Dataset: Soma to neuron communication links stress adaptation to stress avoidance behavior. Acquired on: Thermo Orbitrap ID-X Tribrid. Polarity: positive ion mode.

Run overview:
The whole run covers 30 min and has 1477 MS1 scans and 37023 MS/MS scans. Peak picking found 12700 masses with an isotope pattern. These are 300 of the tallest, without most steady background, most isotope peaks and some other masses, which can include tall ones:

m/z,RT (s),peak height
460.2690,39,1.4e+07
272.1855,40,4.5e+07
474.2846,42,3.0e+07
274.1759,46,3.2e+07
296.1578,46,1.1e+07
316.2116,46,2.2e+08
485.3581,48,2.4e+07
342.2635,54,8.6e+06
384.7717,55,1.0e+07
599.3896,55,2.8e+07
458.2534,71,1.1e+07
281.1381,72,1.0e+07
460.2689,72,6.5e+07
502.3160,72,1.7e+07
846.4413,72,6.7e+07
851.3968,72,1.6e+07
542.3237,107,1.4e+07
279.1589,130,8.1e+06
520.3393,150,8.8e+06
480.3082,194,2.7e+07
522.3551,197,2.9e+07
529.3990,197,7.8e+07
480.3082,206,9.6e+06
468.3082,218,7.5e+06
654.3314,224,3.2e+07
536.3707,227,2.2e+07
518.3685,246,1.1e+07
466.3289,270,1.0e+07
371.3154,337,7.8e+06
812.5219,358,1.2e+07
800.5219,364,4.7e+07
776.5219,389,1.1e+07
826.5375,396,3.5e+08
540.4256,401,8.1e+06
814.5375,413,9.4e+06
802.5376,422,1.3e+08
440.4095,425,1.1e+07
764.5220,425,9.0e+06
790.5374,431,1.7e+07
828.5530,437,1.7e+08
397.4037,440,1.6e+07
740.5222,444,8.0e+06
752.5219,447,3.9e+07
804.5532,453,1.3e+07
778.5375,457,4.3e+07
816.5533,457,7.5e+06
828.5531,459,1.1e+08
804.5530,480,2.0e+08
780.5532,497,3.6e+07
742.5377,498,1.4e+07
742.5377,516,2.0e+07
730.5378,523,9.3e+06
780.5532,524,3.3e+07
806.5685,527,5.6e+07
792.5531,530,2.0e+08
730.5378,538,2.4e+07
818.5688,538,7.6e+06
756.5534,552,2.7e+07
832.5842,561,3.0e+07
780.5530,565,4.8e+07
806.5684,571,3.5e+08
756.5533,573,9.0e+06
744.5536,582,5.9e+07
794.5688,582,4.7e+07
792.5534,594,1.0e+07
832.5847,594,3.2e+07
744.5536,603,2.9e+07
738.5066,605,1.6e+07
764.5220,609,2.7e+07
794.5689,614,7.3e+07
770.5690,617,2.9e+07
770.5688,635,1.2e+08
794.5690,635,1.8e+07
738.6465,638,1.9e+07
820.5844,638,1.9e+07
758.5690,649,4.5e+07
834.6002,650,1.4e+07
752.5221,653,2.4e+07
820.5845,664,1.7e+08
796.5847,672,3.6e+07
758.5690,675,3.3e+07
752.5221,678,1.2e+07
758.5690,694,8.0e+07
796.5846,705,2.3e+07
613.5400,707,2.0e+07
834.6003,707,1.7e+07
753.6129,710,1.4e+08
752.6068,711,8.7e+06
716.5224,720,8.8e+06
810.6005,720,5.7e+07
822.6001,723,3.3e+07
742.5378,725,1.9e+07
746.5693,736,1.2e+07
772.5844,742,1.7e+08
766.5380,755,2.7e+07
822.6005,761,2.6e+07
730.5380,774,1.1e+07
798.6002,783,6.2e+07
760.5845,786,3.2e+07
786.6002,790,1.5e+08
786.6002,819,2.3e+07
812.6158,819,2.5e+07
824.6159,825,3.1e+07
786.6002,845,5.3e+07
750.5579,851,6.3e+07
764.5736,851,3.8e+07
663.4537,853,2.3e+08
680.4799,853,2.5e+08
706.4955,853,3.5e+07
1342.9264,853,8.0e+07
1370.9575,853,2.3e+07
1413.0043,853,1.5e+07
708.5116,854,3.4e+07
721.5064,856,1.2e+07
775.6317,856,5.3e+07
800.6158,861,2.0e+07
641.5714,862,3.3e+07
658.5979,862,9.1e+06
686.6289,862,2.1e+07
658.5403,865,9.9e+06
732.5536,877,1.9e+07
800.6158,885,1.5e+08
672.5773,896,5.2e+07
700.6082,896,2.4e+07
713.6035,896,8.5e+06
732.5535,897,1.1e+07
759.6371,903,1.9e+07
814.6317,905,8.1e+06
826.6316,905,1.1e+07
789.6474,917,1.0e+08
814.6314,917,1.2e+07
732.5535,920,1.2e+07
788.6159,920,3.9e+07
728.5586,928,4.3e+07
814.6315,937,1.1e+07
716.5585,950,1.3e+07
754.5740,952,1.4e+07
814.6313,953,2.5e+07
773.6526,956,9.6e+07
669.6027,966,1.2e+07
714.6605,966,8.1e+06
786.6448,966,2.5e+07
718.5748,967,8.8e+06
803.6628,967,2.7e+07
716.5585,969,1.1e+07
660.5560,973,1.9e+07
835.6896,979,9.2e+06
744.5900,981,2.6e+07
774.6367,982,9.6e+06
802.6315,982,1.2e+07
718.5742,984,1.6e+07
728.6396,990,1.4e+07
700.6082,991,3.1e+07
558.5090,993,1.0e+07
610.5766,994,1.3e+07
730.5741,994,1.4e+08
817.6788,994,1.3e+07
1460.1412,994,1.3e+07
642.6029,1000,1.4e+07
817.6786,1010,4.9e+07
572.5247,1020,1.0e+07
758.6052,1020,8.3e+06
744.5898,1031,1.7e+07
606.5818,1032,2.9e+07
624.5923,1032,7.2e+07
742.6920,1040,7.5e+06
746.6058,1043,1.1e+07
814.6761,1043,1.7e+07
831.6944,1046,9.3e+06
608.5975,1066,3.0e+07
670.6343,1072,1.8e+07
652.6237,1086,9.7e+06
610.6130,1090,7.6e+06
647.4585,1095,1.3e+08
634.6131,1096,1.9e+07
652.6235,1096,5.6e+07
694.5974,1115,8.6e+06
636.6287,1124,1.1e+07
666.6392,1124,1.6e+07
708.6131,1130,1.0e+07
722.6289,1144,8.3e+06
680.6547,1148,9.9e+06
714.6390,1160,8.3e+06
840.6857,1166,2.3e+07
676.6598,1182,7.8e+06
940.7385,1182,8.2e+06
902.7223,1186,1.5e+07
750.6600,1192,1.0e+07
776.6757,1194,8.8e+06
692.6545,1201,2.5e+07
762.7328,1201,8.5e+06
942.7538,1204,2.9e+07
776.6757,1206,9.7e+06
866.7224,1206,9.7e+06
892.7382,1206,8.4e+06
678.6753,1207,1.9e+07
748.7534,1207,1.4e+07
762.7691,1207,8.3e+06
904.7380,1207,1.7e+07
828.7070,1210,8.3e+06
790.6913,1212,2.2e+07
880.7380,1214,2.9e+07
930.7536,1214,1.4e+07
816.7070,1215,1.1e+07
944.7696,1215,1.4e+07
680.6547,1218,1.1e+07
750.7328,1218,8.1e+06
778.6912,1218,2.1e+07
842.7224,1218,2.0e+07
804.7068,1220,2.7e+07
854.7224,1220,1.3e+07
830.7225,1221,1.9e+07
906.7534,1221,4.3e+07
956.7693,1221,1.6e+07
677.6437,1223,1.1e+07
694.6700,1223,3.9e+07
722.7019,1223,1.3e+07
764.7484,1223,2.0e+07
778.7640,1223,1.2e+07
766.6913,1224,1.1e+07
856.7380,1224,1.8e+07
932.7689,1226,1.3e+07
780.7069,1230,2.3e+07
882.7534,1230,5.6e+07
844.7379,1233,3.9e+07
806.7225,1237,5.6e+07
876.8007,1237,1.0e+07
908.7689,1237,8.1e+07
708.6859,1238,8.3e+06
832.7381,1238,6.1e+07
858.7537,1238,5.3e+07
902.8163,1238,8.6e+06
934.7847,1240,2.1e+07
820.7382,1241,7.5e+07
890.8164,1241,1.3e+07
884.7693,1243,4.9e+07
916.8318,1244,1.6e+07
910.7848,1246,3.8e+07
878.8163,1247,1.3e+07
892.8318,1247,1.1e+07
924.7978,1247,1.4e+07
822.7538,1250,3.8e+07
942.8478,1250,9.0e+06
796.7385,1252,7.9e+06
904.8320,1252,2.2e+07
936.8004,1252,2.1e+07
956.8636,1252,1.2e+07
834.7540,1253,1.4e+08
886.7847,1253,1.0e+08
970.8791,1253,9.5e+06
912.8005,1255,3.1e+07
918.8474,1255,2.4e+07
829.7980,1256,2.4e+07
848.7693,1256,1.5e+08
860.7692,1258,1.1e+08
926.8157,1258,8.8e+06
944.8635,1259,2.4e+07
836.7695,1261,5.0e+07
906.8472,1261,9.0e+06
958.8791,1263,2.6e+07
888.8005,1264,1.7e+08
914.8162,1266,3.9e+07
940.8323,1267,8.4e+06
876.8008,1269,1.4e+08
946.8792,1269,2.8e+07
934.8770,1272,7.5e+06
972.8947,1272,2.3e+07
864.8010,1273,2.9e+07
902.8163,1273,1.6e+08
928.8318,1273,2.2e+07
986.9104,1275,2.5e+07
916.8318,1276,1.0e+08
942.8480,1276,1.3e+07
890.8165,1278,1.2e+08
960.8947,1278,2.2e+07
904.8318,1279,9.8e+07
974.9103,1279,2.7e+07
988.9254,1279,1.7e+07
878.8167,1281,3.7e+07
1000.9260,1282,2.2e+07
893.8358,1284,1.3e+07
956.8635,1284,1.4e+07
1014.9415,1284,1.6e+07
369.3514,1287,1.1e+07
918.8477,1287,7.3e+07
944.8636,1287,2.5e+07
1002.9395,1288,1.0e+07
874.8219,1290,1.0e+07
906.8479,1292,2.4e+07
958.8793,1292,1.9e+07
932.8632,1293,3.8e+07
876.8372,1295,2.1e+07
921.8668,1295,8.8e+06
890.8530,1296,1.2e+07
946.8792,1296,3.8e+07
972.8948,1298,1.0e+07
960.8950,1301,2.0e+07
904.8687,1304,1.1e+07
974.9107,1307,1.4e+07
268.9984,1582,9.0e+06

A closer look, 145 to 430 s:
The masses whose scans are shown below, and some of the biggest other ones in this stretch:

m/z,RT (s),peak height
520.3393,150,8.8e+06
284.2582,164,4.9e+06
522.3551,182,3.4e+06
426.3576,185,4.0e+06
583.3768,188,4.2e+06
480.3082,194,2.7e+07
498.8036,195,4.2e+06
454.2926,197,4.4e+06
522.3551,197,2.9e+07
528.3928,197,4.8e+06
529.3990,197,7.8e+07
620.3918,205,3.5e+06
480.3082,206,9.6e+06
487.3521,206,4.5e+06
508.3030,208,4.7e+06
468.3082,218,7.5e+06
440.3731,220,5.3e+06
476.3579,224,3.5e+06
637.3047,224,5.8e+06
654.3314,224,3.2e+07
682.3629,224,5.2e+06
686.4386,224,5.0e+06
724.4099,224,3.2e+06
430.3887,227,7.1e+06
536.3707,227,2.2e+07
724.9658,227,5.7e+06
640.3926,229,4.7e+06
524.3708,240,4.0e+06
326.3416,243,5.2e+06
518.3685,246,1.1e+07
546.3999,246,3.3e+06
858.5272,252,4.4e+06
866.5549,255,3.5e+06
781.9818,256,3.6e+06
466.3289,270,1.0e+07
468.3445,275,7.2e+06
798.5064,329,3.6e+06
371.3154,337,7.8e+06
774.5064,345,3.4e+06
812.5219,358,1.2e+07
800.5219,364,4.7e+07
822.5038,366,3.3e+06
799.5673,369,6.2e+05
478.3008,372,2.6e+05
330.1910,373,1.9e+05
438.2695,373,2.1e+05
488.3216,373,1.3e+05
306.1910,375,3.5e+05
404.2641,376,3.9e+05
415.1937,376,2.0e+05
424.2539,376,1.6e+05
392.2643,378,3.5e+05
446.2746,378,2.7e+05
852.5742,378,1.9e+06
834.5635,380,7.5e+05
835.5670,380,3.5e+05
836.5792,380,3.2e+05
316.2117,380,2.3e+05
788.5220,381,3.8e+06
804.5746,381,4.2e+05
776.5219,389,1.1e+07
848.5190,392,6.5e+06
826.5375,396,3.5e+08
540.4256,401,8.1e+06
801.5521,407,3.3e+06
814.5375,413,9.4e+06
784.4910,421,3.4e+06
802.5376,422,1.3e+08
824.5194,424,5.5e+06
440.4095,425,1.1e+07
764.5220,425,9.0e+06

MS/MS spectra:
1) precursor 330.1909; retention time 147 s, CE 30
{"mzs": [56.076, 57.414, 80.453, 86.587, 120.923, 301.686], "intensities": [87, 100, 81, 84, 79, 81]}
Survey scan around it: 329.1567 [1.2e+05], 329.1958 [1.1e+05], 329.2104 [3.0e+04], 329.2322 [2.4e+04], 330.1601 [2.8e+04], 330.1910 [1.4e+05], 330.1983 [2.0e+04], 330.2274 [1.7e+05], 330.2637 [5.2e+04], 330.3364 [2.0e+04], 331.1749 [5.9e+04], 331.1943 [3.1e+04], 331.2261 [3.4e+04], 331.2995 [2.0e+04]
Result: Tentative composition C16H28NO6+. This scan alone may not settle the call. Some main peaks are unassigned, so the spectrum may be mixed. The spectrum may be mixed.

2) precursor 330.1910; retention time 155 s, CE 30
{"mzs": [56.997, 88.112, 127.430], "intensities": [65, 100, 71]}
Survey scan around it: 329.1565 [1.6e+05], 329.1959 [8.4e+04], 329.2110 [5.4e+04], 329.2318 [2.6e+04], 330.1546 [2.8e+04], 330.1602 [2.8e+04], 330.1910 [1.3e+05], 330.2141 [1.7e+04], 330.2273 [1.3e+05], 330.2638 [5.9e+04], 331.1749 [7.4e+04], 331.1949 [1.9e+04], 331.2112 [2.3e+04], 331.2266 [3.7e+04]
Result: Tentative composition C16H28NO6+. This scan alone may not settle the call. (p = 0.88) The spectrum may be mixed.
Structure candidates for C16H27NO6 [M+H]+, most likely first: Gabapentin enacarbil, CC(OC(=O)NCC1(CC(=O)O)CCCCC1)OC(=O)C(C)C: 0.21 | something else: 0.79
Fragment ions: 56.997: C2HO2+ | 88.112: C5H14N+

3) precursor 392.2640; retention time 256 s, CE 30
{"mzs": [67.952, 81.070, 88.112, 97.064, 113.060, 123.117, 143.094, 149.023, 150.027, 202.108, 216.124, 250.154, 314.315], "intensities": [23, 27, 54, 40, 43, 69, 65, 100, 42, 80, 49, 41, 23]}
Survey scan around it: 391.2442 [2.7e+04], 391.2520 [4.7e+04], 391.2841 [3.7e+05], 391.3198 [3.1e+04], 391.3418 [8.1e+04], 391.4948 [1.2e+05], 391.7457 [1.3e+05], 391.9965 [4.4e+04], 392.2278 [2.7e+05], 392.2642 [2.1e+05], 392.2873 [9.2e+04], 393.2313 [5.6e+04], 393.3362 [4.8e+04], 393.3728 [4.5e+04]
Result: Tentative composition C19H38NO7+. This ion alone may not settle the call. (p = 0.81) The spectrum may be mixed.
Fragment ions: 81.070: C6H9+ | 88.112: C5H14N+ | 97.064: C6H9O+ | 113.060: C6H9O2+ | 123.117: C9H15+ | 149.023: C8H5O3+ | 202.108: C9H16NO4+ | 216.124: C10H18NO4+

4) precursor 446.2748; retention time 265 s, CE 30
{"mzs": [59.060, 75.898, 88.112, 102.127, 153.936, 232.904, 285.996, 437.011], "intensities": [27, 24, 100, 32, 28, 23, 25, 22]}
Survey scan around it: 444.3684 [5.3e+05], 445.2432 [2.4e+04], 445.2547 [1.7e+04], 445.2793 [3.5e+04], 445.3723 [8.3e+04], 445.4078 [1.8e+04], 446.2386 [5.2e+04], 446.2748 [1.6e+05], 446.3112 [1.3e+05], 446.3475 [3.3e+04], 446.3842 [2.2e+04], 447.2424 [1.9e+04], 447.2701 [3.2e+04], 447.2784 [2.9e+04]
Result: Small ions: 102.127 C6H16N+, 88.112 C5H14N+, 59.060 C2H7N2+. The spectrum may be mixed.

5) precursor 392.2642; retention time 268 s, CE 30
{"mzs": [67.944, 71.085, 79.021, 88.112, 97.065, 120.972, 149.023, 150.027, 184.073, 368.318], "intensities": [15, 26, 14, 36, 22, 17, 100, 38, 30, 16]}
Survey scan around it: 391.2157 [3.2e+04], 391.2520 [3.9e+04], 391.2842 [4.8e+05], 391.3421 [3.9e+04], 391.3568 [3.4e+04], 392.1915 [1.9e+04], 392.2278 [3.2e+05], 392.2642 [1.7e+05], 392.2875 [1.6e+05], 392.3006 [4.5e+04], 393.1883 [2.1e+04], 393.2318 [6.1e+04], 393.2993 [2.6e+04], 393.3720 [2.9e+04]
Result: Tentative composition C19H38NO7+. This ion alone may not settle the call. (p = 0.71) The spectrum may be mixed.
Fragment ions: 71.085: C5H11+ | 88.112: C5H14N+ | 97.065: C6H9O+ | 149.023: C8H5O3+

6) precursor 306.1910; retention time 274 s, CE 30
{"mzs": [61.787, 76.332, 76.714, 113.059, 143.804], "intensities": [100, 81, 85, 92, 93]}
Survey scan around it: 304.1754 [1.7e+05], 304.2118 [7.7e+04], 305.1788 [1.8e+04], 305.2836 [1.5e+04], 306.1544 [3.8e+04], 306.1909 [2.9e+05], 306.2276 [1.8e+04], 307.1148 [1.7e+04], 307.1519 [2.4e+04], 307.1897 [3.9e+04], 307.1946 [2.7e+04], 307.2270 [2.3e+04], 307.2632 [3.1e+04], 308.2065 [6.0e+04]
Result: Tentative composition C14H28NO6+. This scan alone may not settle the call. Some main peaks are unassigned, so the spectrum may be mixed.

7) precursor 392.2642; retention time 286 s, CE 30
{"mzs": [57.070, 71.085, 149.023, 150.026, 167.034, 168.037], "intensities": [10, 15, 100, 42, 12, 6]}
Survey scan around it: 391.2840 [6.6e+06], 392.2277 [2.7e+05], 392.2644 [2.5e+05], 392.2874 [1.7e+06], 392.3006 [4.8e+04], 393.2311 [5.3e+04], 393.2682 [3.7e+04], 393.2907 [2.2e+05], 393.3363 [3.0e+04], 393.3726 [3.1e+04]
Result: Tentative composition C19H38NO7+. This ion alone may not settle the call. (p = 0.82) The spectrum may be mixed.
Fragment ions: 57.070: C4H9+ | 71.085: C5H11+ | 149.023: C8H5O3+ | 167.034: C8H7O4+

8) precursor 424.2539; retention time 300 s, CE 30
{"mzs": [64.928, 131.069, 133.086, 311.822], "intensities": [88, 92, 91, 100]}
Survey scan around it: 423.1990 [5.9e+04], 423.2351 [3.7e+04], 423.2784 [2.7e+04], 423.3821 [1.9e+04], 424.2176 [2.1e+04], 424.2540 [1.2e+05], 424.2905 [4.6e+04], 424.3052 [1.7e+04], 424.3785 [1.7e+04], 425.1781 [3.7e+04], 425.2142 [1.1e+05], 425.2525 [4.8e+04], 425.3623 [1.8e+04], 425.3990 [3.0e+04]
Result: Tentative composition C19H38NO9+. This ion alone may not settle the call. Some main peaks are unassigned, so the spectrum may be mixed.

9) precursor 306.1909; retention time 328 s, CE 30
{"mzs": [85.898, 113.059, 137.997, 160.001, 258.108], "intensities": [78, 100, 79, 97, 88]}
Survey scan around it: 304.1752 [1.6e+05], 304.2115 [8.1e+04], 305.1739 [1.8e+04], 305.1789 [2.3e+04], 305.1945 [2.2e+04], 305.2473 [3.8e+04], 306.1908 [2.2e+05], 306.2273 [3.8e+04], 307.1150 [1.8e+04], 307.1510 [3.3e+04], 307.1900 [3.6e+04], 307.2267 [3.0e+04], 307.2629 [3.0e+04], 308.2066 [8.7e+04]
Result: Tentative composition C14H28NO6+. This scan alone may not settle the call. Some main peaks are unassigned, so the spectrum may be mixed.

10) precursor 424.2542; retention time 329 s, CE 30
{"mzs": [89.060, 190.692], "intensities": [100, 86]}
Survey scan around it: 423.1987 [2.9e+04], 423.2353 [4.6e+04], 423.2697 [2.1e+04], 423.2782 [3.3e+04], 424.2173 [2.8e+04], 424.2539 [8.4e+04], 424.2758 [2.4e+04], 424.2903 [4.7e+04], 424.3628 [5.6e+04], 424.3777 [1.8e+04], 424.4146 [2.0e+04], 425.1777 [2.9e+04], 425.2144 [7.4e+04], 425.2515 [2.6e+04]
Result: Tentative composition C19H38NO9+. This ion alone may not settle the call. (p = 0.81) The spectrum may be mixed.
Fragment ions: 89.060: C4H9O2+

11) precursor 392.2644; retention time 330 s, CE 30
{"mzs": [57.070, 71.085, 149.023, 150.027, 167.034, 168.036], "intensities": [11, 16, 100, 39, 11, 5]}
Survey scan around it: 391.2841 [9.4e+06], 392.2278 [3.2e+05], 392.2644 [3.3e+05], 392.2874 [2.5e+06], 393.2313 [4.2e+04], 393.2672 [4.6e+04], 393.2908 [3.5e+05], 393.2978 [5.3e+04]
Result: Tentative composition C19H38NO7+. This ion alone may not settle the call. (p = 0.73) The spectrum may be mixed.
Fragment ions: 57.070: C4H9+ | 71.085: C5H11+ | 149.023: C8H5O3+ | 167.034: C8H7O4+

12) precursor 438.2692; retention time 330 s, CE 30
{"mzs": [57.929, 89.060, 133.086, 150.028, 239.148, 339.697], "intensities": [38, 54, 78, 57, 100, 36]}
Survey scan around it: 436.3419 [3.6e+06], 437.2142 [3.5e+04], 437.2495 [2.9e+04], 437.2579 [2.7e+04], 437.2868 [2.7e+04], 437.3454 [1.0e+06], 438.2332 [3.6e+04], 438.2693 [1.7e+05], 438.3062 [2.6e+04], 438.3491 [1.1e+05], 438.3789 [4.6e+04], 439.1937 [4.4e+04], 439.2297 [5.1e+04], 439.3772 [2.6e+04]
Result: Tentative composition C20H40NO9+. This ion alone may not settle the call. (p = 0.54) The spectrum may be mixed.
Fragment ions: 89.060: C4H9O2+ | 133.086: C6H13O3+ | 239.148: C10H23O6+

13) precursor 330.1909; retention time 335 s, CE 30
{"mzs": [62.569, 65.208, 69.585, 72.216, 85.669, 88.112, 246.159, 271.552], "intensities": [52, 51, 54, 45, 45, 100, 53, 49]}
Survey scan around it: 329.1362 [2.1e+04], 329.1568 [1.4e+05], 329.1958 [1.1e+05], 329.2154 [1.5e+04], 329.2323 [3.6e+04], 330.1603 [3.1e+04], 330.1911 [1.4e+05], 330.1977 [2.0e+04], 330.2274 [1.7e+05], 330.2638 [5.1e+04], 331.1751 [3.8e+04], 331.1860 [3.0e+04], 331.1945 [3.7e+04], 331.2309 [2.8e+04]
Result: Tentative composition C16H28NO6+. This scan alone may not settle the call. Some main peaks are unassigned, so the spectrum may be mixed. The spectrum may be mixed.

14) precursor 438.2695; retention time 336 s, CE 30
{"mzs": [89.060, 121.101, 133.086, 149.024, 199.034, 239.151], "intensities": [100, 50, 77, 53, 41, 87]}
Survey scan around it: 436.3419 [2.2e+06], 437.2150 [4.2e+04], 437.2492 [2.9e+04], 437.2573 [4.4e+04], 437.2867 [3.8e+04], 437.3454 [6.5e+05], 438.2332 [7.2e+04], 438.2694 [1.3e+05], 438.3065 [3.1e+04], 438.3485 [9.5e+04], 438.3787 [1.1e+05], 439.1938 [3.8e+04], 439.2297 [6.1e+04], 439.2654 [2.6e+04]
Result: Tentative composition C20H40NO9+. The call may need more than this one scan. (p = 0.76) The spectrum may be mixed.
Fragment ions: 89.060: C4H9O2+ | 121.101: C9H13+ | 133.086: C6H13O3+ | 149.024: C8H5O3+ | 239.151: C13H21NO3+•

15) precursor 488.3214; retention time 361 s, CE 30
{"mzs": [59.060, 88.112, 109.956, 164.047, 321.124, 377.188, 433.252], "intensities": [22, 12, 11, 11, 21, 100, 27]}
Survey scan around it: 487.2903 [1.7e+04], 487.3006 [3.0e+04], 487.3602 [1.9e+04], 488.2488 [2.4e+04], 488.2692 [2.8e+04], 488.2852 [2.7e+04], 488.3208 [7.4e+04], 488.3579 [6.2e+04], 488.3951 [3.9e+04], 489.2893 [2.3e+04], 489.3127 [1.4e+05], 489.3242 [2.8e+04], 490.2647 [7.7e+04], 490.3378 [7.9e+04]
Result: Small ions: 88.112 C5H14N+, 59.060 C2H7N2+. The spectrum may be mixed.

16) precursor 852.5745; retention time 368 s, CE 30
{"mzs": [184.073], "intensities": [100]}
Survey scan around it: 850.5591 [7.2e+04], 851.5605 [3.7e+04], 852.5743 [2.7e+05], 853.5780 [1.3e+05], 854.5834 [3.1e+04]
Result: Tentative composition C47H83NO10P+. (p = 0.66).
Fragment ions: 184.073: C5H15NO4P+

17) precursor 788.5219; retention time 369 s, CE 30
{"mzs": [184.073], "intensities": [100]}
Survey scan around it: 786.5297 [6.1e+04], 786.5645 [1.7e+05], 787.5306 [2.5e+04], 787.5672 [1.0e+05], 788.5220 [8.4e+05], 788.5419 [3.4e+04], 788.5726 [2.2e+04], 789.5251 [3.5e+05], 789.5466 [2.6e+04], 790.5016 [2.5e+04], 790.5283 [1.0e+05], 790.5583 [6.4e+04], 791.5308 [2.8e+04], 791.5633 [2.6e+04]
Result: Tentative composition C45H75NO8P+.
Fragment ions: 184.073: C5H15NO4P+

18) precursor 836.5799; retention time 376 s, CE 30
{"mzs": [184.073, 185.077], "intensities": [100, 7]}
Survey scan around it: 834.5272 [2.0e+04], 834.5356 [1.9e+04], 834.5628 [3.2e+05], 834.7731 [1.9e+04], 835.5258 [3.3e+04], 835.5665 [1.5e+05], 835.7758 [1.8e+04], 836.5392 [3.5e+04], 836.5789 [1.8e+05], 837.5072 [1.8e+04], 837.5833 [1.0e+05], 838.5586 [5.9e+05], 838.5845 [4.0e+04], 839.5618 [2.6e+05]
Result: Tentative composition C47H83NO9P+.
Fragment ions: 184.073: C5H15NO4P+

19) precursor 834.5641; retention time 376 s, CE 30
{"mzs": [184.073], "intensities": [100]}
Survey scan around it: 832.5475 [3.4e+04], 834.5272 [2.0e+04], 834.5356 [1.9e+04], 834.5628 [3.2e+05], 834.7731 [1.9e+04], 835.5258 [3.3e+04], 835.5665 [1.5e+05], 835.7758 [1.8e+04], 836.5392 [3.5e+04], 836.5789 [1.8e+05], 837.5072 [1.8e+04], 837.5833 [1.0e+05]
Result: Tentative composition C47H81NO9P+. (p = 0.68).
Fragment ions: 184.073: C5H15NO4P+

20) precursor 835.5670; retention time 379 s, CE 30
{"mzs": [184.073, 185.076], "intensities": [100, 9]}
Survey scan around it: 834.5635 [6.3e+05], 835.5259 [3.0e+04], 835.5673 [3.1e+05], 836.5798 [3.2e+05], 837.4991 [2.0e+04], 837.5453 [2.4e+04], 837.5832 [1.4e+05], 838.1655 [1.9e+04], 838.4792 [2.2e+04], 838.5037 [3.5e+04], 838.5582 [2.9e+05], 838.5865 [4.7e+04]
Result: Tentative composition C47H81NO9P+.

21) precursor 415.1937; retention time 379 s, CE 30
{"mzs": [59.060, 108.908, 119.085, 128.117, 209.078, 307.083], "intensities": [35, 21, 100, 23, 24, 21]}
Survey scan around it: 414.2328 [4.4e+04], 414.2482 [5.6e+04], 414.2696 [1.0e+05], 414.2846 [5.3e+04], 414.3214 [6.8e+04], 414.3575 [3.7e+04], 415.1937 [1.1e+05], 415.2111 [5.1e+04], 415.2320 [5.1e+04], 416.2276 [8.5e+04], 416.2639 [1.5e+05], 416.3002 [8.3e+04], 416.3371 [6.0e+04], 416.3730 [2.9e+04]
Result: Tentative composition C18H32NaO9+. This ion alone may not settle the call. (p = 0.65) The spectrum may be mixed.
Fragment ions: 119.085: C9H11+ | 209.078: C9H14NaO4+

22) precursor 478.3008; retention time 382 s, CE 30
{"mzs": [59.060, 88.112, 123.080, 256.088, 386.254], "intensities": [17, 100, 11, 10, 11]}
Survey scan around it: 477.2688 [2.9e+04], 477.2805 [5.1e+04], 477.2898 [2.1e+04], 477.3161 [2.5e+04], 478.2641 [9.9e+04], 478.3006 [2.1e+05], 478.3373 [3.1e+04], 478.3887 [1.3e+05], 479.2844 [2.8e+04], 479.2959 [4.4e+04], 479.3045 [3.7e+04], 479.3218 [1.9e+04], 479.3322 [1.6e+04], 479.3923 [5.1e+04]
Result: Small ions: 123.080 C8H11O+, 88.112 C5H14N+, 59.060 C2H7N2+. The spectrum may be mixed.

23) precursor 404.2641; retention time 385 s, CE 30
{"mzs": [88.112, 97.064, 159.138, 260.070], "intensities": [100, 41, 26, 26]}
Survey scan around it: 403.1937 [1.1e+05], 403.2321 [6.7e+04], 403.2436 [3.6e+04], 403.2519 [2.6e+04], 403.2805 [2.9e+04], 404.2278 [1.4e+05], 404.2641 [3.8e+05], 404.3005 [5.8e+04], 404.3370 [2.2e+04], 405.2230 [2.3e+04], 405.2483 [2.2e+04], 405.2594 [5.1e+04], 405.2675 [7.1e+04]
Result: Composition C20H38NO7+; not identified further. (p = 0.90).
Fragment ions: 88.112: C5H14N+ | 97.064: C6H9O+ | 159.138: C9H19O2+

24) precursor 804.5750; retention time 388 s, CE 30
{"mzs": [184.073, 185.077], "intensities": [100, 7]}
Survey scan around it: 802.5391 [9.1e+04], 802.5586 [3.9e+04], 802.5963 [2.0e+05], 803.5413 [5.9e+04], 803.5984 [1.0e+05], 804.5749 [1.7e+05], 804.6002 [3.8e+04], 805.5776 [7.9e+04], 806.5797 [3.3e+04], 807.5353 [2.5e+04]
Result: Tentative composition C43H83NO10P+. (p = 0.63).
Fragment ions: 184.073: C5H15NO4P+

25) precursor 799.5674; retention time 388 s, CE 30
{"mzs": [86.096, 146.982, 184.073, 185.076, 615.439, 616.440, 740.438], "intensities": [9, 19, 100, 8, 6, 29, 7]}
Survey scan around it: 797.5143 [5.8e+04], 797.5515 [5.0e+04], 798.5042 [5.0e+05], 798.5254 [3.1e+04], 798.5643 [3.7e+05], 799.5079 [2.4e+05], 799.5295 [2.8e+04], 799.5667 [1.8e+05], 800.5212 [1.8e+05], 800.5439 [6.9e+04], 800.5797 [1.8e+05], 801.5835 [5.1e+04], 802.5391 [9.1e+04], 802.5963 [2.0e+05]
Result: Probably PC 36:4;O, C44H80NO9P, as [M+H]+. The selected precursor is its M+1 isotope peak. (p = 0.70) The spectrum may be mixed.

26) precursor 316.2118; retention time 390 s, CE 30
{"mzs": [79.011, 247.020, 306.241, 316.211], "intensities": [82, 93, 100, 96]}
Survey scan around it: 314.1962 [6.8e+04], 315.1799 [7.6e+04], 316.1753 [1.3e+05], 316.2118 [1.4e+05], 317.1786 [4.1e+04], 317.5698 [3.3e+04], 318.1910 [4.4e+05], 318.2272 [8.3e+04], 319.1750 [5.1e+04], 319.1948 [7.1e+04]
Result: Tentative composition C16H30NO5+. This scan alone may not settle the call. Some main peaks are unassigned, so the spectrum may be mixed.

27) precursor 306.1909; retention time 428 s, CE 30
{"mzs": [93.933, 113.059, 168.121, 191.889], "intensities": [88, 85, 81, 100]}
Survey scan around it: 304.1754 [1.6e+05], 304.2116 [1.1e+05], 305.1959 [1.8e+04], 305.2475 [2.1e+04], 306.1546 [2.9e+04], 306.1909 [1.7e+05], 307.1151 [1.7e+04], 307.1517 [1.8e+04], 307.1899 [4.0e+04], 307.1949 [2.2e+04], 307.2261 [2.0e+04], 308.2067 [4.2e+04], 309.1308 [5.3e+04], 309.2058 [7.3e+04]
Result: Tentative composition C14H28NO6+. This scan alone may not settle the call. Some main peaks are unassigned, so the spectrum may be mixed.

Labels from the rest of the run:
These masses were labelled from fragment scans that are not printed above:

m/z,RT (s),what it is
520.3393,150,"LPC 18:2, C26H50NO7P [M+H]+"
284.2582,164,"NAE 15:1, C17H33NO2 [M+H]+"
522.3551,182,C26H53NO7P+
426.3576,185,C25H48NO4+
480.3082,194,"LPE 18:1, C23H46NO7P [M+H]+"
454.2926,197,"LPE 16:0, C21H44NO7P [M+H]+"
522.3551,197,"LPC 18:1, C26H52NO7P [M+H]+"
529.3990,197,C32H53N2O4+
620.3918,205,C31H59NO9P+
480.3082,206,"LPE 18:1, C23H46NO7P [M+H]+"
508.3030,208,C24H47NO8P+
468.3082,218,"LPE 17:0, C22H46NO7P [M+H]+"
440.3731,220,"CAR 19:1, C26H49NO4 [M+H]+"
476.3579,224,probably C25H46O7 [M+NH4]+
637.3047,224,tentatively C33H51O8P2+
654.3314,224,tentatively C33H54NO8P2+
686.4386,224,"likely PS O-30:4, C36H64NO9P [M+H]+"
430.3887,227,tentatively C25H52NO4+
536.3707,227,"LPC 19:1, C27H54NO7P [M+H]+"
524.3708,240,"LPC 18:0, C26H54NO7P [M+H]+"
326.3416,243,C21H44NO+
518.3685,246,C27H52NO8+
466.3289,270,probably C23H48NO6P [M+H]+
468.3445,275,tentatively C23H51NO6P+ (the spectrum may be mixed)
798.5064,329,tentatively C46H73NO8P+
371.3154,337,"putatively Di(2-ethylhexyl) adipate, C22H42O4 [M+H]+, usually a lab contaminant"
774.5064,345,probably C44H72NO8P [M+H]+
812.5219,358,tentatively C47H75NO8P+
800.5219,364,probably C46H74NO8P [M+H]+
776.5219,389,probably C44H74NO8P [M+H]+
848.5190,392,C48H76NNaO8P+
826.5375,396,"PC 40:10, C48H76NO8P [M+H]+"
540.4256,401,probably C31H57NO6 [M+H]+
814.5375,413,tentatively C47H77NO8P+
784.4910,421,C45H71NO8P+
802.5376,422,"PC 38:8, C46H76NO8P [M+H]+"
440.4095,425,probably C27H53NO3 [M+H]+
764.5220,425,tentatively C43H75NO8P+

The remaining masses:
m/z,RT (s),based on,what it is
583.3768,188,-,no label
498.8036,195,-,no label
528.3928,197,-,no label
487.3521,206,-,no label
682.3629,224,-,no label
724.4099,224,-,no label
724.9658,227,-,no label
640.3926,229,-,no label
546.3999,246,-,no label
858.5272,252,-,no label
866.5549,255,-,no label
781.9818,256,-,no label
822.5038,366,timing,probably [M+Na]+ of the molecule that gives 800.5219 (C46H74NO8P)
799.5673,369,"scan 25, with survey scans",probably an isotope peak of 798.5640
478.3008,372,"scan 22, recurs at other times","no label (perhaps background, or a peak's tail)"
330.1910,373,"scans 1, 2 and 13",tentatively C16H28NO6+ (the spectrum may be mixed)
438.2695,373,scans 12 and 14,tentatively C20H40NO9+ (the spectrum may be mixed)
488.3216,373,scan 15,no label
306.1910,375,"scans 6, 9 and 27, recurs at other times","tentatively C14H28NO6+ (the spectrum may be mixed) (perhaps background, or a peak's tail)"
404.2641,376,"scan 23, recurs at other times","C20H38NO7+ (perhaps background, or a peak's tail)"
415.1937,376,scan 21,tentatively C18H32NaO9+ (the spectrum may be mixed)
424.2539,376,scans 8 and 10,tentatively C19H38NO9+ (the spectrum may be mixed)
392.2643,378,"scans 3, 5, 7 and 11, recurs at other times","tentatively C19H38NO7+ (the spectrum may be mixed) (perhaps background, or a peak's tail)"
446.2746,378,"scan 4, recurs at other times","no label (perhaps background, or a peak's tail)"
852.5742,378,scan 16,tentatively C47H83NO10P+
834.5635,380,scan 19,tentatively C47H81NO9P+
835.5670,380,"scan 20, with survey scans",probably an isotope peak of 834.5635
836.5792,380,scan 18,tentatively C47H83NO9P+
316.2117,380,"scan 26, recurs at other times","tentatively C16H30NO5+ (the spectrum may be mixed) (perhaps background, or a peak's tail)"
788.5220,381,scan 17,tentatively C45H75NO8P+
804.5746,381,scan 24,tentatively C43H83NO10P+
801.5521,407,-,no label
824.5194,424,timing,probably [M+Na]+ of the molecule that gives 802.5376 (PC 38:8)

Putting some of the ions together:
- At 364 s, 2 masses probably come from one molecule, C46H74NO8P: 800.5219 [M+H]+ and 822.5038 [M+Na]+.
- At 422 s, 2 masses probably come from one molecule, PC 38:8 (C46H76NO8P): 802.5376 [M+H]+ and 824.5194 [M+Na]+.